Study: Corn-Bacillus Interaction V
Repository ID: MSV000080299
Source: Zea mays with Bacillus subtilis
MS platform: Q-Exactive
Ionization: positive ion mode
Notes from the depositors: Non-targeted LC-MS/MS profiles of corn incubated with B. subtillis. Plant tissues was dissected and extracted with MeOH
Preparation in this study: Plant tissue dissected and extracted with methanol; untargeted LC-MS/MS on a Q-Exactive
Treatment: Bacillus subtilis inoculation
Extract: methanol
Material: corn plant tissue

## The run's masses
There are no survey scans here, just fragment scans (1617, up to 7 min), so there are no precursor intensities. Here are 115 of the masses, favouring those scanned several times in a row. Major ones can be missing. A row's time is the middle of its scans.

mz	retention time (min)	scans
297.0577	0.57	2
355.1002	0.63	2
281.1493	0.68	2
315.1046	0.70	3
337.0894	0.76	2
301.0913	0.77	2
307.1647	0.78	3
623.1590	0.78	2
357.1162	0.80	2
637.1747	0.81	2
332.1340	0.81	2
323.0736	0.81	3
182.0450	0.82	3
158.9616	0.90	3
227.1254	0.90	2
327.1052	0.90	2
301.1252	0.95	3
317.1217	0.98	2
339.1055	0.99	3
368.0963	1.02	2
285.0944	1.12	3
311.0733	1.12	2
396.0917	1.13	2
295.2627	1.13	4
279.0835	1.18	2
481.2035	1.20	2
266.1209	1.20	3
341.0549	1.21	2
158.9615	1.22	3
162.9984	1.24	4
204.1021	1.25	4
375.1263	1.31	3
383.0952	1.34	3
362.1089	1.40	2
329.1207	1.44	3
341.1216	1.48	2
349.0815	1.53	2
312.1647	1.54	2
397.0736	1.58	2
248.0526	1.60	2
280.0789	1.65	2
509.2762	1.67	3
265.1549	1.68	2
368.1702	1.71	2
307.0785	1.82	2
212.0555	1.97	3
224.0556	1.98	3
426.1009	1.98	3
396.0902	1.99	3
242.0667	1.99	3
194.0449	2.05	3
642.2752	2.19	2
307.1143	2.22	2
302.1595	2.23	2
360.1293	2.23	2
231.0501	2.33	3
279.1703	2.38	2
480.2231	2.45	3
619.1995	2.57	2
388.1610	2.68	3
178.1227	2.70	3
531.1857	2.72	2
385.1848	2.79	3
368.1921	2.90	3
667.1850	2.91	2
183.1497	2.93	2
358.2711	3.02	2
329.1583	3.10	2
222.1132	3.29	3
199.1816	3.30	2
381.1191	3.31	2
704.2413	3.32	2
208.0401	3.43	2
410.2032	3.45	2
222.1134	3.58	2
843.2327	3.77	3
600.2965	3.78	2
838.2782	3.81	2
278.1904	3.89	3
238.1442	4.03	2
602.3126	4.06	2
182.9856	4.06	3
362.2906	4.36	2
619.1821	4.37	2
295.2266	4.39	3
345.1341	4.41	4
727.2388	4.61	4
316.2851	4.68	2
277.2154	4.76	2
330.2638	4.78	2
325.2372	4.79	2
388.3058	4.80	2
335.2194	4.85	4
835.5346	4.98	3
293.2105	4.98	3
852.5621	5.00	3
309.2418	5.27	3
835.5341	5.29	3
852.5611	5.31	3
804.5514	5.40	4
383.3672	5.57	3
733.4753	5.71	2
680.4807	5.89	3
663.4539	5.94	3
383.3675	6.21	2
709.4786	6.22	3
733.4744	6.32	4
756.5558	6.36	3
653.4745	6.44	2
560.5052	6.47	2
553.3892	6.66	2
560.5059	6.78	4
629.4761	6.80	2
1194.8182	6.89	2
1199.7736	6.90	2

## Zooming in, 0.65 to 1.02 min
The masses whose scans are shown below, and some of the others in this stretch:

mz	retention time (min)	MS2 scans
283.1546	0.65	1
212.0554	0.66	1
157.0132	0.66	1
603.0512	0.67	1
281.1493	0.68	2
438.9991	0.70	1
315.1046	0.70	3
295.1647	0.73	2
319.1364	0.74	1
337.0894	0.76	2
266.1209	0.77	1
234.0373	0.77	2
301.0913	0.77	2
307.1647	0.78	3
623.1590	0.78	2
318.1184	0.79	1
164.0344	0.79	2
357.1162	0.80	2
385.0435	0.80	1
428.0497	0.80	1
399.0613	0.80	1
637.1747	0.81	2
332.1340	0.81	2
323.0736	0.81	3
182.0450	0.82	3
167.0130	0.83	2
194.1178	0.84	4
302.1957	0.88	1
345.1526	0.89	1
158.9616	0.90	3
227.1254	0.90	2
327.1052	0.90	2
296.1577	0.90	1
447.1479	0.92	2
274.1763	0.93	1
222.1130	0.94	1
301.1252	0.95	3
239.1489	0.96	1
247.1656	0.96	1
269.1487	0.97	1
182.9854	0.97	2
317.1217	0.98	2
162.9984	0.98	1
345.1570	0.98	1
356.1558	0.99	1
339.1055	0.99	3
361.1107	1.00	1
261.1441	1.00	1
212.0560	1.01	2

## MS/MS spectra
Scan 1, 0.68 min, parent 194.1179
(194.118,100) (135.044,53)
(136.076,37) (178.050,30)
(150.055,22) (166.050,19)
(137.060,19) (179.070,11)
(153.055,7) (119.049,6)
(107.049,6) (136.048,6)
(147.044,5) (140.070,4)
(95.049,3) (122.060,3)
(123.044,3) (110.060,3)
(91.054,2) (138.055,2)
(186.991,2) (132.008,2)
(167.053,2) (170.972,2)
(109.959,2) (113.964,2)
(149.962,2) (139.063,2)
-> Ion C11H16NO2+, likely [M+H]+ of C11H15NO2; structure open.
Peak formulas, by exact mass: 91.054: C7H7+ (C4H9NO2 lost); 95.049: C6H7O+ (C5H9NO lost); 107.049: C7H7O+ (C4H9NO lost); 110.060: C6H8NO+ (C5H8O lost); 119.049: C8H7O+ (C3H9NO lost); 122.060: C7H8NO+ (C4H8O lost); 123.044: C7H7O2+ (C4H9N lost); 135.044: C8H7O2+ (C3H9N lost); 136.076: C8H10NO+ (C3H6O lost); 137.060: C8H9O2+ (C3H7N lost); 138.055: C7H8NO2+ (C4H8 lost); 140.070: C7H10NO2+ (C4H6 lost); 150.055: C8H8NO2+ (C3H8 lost); 194.118: precursor

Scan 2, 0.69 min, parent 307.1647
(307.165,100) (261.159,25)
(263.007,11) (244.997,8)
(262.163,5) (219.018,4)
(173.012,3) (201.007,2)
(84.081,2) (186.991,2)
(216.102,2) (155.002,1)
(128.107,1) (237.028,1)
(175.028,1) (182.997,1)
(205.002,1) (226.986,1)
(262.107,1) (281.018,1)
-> Probably not a sample metabolite as such: calcium adduct ion, CaC10H27N4O4+.

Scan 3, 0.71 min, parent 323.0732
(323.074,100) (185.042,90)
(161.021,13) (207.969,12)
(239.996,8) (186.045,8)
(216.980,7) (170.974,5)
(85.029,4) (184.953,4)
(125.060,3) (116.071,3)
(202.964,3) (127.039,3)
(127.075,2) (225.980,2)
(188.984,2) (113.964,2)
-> Ion C13H16NaO8+, likely [M+Na]+ of C13H16O8; structure open.
Peak formulas, by exact mass: 85.029: C4H5O2+; 161.021: C7H6NaO3+ (C6H10O5 lost); 185.042: C6H10NaO5+ (C7H6O3 lost); 323.074: precursor

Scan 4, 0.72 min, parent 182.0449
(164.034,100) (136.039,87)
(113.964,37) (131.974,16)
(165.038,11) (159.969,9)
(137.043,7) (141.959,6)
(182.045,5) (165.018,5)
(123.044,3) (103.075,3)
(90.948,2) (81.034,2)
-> [M+H]+ of C8H7NO4; probably DIBOA, O=C1C(O)Oc2ccccc2N1O or a near isomer.
Candidates for C8H7NO4 [M+H]+, with the chance of each: DIBOA, O=C1C(O)Oc2ccccc2N1O: 0.47; O=C1Nc2ccc(O)cc2OC1O: 0.04; none of these: 0.49
Peak formulas, by exact mass: 136.039: C7H6NO2+ (CH2O2 lost); 164.034: C8H6NO3+ (H2O lost); 165.018: C8H5O4+ (NH3 lost); 182.045: precursor

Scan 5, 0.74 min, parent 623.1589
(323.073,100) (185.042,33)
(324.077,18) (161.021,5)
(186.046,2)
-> Appears at about the same time as scan 3, and together they fit one molecule, C13H16O8, as [M+Na]+ there and [2M+Na]+ here. That would make the ion C26H32NaO16+.
Peak formulas, by exact mass: 161.021: C7H6NaO3+; 185.042: C6H10NaO5+; 323.073: C13H16NaO8+

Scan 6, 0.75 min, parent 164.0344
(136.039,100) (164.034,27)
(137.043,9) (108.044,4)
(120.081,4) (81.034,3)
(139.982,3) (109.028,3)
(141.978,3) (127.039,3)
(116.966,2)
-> Appears at about the same time as scan 4, and the two masses fit one molecule, C8H7NO4, as [M+H]+ there and [M+H-H2O]+ here. So this ion is probably C8H6NO3+.
Candidates for C8H5NO3 [M+H]+, with the chance of each: 6-hydroxy-1,3-benzoxazole-2-carbaldehyde, O=Cc1nc2ccc(O)cc2o1: 0.24; 5-hydroxy-1,3-benzoxazole-2-carbaldehyde, O=Cc1nc2cc(O)ccc2o1: 0.12; none of these: 0.64
Peak formulas, by exact mass: 108.044: C6H6NO+ (C2O2 lost); 136.039: C7H6NO2+ (CO lost); 164.034: precursor

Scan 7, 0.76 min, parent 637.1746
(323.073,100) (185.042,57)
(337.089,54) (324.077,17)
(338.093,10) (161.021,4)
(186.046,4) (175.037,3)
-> Ion C27H34NaO16+, likely [M+Na]+ of C27H34O16; structure open.
Peak formulas, by exact mass: 161.021: C7H6NaO3+; 185.042: C6H10NaO5+; 323.073: C13H16NaO8+; 337.089: C14H18NaO8+

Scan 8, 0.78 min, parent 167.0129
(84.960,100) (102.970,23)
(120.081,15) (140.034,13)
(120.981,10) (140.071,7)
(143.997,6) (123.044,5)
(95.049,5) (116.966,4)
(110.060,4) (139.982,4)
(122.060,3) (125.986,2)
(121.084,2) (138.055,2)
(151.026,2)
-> Probably not a sample metabolite as such: calcium adduct ion, CaC5H7N2O2+.

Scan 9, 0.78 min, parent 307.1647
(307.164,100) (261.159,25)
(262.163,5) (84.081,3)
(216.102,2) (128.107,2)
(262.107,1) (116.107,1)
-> Best ion formula, uncertain: C16H23N2O4+. A better scan would help confirm this.
Peak formulas, by exact mass: 84.081: C5H10N+; 128.107: C7H14NO+ (C9H9NO3 lost); 216.102: C13H14NO2+ (C3H9NO2 lost); 261.159: C15H21N2O2+ (CH2O2 lost); 307.164: precursor

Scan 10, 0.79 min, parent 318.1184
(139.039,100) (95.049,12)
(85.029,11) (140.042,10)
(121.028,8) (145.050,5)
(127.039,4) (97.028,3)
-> Comes out with scan 3, and together they fit one molecule, C13H16O8, as [M+Na]+ there and [M+NH4]+ here. Tentatively Benzoic acid + 1O, O-Hex, O=C(O)c1ccc(OC2OC(CO)C(O)C(O)C2O)cc1 or a related isomer (C13H16O8, [M+NH4]+). Likely class: Organooxygen compounds.
Candidates for C13H16O8 [M+NH4]+, with the chance of each: Benzoic acid + 1O, O-Hex, O=C(O)c1ccc(OC2OC(CO)C(O)C(O)C2O)cc1: 0.14; glucosyl salicylate, O=C(OC1OC(CO)C(O)C(O)C1O)c1ccccc1O: 0.04; 1-(4-Hydroxybenzoyl)glucose, O=C(OC1OC(CO)C(O)C(O)C1O)c1ccc(O)cc1: 0.04; none of these: 0.78
Peak formulas, by exact mass: 85.029: C4H5O2+; 95.049: C6H7O+; 121.028: C7H5O2+ (C6H15NO6 lost); 127.039: C6H7O3+ (C7H13NO5 lost); 139.039: C7H7O3+ (C6H13NO5 lost); 145.050: C6H9O4+ (C7H11NO4 lost)

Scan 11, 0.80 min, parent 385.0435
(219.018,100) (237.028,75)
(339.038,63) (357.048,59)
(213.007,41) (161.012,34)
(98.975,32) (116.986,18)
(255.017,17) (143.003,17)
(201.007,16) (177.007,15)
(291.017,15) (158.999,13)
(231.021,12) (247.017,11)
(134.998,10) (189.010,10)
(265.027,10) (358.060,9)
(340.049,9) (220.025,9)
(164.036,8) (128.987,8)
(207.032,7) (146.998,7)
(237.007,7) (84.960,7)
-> Likely metal adduct ion.

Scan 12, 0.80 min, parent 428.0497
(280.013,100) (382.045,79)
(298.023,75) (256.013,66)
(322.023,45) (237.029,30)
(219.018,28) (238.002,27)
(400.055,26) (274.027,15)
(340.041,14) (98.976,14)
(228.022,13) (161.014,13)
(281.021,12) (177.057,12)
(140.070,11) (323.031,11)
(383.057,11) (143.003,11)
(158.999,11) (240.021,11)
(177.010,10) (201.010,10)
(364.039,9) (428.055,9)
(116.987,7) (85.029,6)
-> Likely metal adduct ion.

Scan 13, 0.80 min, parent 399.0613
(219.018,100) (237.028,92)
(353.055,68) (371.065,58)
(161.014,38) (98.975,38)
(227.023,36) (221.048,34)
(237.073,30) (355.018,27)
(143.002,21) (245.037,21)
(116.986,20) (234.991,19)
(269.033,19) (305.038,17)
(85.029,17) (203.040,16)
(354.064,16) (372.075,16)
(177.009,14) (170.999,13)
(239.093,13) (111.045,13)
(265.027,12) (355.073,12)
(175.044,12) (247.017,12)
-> Precursor loses CO to 371.065, CH2O2 to 353.055.

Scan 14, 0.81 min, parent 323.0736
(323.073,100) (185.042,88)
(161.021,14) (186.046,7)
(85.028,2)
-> Elutes with scan 10, and the two masses fit one molecule, C13H16O8, as [M+NH4]+ there and [M+Na]+ here. The ion is then C13H16NaO8+.
Candidates for C13H16O8 [M+Na]+, with the chance of each: 1-(4-Hydroxybenzoyl)glucose, O=C(OC1OC(CO)C(O)C(O)C1O)c1ccc(O)cc1: 0.04; Benzoic acid + 1O, O-Hex, O=C(O)c1ccccc1OC1OC(CO)C(O)C(O)C1O: 0.04; glucosyl salicylate, O=C(OC1OC(CO)C(O)C(O)C1O)c1ccccc1O: 0.03; none of these: 0.89
Peak formulas, by exact mass: 161.021: C7H6NaO3+ (C6H10O5 lost); 185.042: C6H10NaO5+ (C7H6O3 lost); 323.073: precursor

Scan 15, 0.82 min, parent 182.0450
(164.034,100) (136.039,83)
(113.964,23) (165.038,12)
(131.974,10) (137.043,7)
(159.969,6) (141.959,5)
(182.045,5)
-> Formula C8H7NO4, ion [M+H]+. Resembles DIBOA (N1(O)C(=O)C(O)Oc2ccccc21) but not peak for peak; possibly an isomer. (Benzoxazines).
Peak formulas, by exact mass: 136.039: C7H6NO2+ (CH2O2 lost); 164.034: C8H6NO3+ (H2O lost); 182.045: precursor

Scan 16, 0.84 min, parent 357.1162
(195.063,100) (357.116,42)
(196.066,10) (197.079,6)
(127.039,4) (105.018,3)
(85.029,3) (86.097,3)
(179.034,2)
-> Ion C14H22NaO9+, likely [M+Na]+ of C14H22O9; structure open.
Peak formulas, by exact mass: 195.063: C8H12NaO4+ (C6H10O5 lost); 197.079: C8H14NaO4+ (C6H8O5 lost); 357.116: precursor

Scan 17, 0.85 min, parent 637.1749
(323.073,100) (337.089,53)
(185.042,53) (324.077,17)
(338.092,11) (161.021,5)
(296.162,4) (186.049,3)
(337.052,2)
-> Ion C27H34NaO16+, likely [M+Na]+ of C27H34O16; structure open.
Peak formulas, by exact mass: 161.021: C7H6NaO3+; 185.042: C6H10NaO5+; 323.073: C13H16NaO8+; 337.089: C14H18NaO8+

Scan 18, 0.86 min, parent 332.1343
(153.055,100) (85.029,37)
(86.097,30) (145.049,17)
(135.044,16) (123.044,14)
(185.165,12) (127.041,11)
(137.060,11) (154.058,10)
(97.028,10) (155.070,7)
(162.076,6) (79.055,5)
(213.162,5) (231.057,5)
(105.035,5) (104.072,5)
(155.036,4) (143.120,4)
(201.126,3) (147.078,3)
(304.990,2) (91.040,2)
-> Ion formula C14H22NO8+; adduct and structure open.
Peak formulas, by exact mass: 79.055: C6H7+; 85.029: C4H5O2+; 97.028: C5H5O2+; 123.044: C7H7O2+; 135.044: C8H7O2+ (C6H15NO6 lost); 137.060: C8H9O2+ (C6H13NO6 lost); 145.049: C6H9O4+ (C8H13NO4 lost); 153.055: C8H9O3+ (C6H13NO5 lost); 155.070: C8H11O3+ (C6H11NO5 lost); 162.076: C6H12NO4+ (C8H10O4 lost)

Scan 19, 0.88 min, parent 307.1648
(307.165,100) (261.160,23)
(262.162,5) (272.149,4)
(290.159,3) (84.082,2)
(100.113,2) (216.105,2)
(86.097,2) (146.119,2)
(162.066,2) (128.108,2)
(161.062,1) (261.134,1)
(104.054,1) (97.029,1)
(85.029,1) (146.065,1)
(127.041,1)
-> Best ion formula, uncertain: C16H23N2O4+. A better scan would help confirm this.
Peak formulas, by exact mass: 84.082: C5H10N+; 100.113: C6H14N+; 261.160: C15H21N2O2+ (CH2O2 lost); 307.165: precursor

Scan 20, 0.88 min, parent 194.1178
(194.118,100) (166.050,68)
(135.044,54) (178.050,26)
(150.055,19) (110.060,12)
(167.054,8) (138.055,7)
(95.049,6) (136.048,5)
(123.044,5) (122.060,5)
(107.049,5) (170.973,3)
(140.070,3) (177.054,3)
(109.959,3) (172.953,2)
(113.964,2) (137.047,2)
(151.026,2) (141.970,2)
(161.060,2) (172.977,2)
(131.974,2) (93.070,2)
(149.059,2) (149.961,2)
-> Ion formula C11H16NO2+; adduct and structure open. A better scan would help confirm this.

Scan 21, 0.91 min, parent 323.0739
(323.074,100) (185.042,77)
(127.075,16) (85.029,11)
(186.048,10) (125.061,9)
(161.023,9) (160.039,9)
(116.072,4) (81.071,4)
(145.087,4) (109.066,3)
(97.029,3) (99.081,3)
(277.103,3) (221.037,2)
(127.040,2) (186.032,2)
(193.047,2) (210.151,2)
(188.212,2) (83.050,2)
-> Comes out with scan 10, and the two masses fit one molecule, C13H16O8, as [M+NH4]+ there and [M+Na]+ here. The ion is then C13H16NaO8+.
Peak formulas, by exact mass: 81.071: C6H9+; 85.029: C4H5O2+; 97.029: C5H5O2+; 127.075: C7H11O2+ (C6H5NaO6 lost); 161.023: C9H5O3+; 185.042: C6H10NaO5+ (C7H6O3 lost); 323.074: precursor

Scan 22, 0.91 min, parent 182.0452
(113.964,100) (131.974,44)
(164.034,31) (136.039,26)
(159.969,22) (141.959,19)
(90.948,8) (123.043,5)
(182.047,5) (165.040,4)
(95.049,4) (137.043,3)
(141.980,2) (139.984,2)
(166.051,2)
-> Ion formula C8H8NO4+; adduct and structure open. A better scan would help confirm this. Much of the strong signal is not assigned to this ion.

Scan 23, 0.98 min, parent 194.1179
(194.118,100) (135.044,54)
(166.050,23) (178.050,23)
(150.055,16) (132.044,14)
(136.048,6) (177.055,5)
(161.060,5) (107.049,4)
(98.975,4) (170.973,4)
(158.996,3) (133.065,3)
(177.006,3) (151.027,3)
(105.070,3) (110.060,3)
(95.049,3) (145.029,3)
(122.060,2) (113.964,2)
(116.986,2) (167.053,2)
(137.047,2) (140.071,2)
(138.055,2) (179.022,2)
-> Ion formula C11H16NO2+; adduct and structure open.
Peak formulas, by exact mass: 95.049: C6H7O+ (C5H9NO lost); 105.070: C8H9+ (C3H7NO2 lost); 107.049: C7H7O+ (C4H9NO lost); 110.060: C6H8NO+ (C5H8O lost); 122.060: C7H8NO+ (C4H8O lost); 132.044: C8H6NO+; 133.065: C9H9O+ (C2H7NO lost); 135.044: C8H7O2+ (C3H9N lost); 150.055: C8H8NO2+ (C3H8 lost); 194.118: precursor

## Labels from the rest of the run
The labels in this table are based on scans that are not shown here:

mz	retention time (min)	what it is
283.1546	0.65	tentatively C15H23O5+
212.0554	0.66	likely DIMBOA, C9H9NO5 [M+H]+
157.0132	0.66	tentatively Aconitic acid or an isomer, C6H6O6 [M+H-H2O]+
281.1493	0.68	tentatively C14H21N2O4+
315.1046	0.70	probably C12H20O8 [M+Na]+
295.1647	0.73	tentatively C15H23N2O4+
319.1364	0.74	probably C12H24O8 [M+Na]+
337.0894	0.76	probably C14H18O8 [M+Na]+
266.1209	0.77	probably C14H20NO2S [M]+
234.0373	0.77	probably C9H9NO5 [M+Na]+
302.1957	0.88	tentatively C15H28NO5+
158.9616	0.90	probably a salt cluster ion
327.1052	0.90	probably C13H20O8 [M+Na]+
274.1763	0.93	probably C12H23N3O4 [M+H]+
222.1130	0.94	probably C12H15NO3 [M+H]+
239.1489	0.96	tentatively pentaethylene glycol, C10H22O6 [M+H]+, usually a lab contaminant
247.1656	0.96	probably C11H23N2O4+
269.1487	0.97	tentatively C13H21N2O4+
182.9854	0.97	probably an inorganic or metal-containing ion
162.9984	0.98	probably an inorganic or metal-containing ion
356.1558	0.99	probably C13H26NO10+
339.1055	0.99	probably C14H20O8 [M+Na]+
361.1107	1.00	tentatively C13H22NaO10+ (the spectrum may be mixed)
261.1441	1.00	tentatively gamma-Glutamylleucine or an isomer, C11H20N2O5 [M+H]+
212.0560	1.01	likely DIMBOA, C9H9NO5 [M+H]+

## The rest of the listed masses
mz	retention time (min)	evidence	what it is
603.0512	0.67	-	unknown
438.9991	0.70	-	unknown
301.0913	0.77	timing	probably [M+H]+ of the molecule that gives 318.1184 (tentatively Benzoic acid + 1O, O-Hex or an isomer)
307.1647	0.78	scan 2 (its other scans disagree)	probably a calcium adduct ion
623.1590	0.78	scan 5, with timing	probably [2M+Na]+ of the molecule that gives 318.1184 (tentatively Benzoic acid + 1O, O-Hex or an isomer)
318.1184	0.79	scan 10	tentatively Benzoic acid + 1O, O-Hex or an isomer, C13H16O8 [M+NH4]+
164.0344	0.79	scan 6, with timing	probably [M+H-H2O]+ of the molecule that gives 182.0450 (likely DIBOA or an isomer)
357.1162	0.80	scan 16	probably C14H22O9 [M+Na]+
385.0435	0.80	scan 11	probably a metal adduct ion
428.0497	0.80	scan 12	probably a metal adduct ion
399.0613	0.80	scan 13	unknown
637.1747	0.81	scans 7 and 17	probably C27H34O16 [M+Na]+
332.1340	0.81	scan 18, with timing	probably [M+NH4]+ of the molecule that gives 337.0894 (C14H18O8)
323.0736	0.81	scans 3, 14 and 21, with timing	probably [M+Na]+ of the molecule that gives 318.1184 (tentatively Benzoic acid + 1O, O-Hex or an isomer)
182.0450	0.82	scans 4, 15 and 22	likely DIBOA or an isomer, C8H7NO4 [M+H]+
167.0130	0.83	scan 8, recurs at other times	probably a calcium adduct ion (perhaps background, or a peak's tail)
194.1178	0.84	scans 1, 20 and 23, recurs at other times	probably C11H15NO2 [M+H]+ (perhaps background, or a peak's tail)
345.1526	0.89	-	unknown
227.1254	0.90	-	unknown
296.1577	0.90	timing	probably [M+Na]+ of the molecule that gives 274.1763 (C12H23N3O4)
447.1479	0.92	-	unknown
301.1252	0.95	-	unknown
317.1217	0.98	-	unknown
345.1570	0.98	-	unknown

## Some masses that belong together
- At 0.76 min, 2 masses probably come from one molecule, C14H18O8: 337.0894 [M+Na]+ and 332.1340 [M+NH4]+.
- At 0.79 min, 4 masses probably come from one molecule, tentatively Benzoic acid + 1O, O-Hex or an isomer (C13H16O8): 318.1184 [M+NH4]+, 301.0913 [M+H]+, 323.0736 [M+Na]+ and 623.1590 [2M+Na]+.
- At 0.82 min, 2 masses probably come from one molecule, likely DIBOA or an isomer (C8H7NO4): 182.0450 [M+H]+ and 164.0344 [M+H-H2O]+.
- At 0.93 min, 2 masses probably come from one molecule, C12H23N3O4: 274.1763 [M+H]+ and 296.1577 [M+Na]+.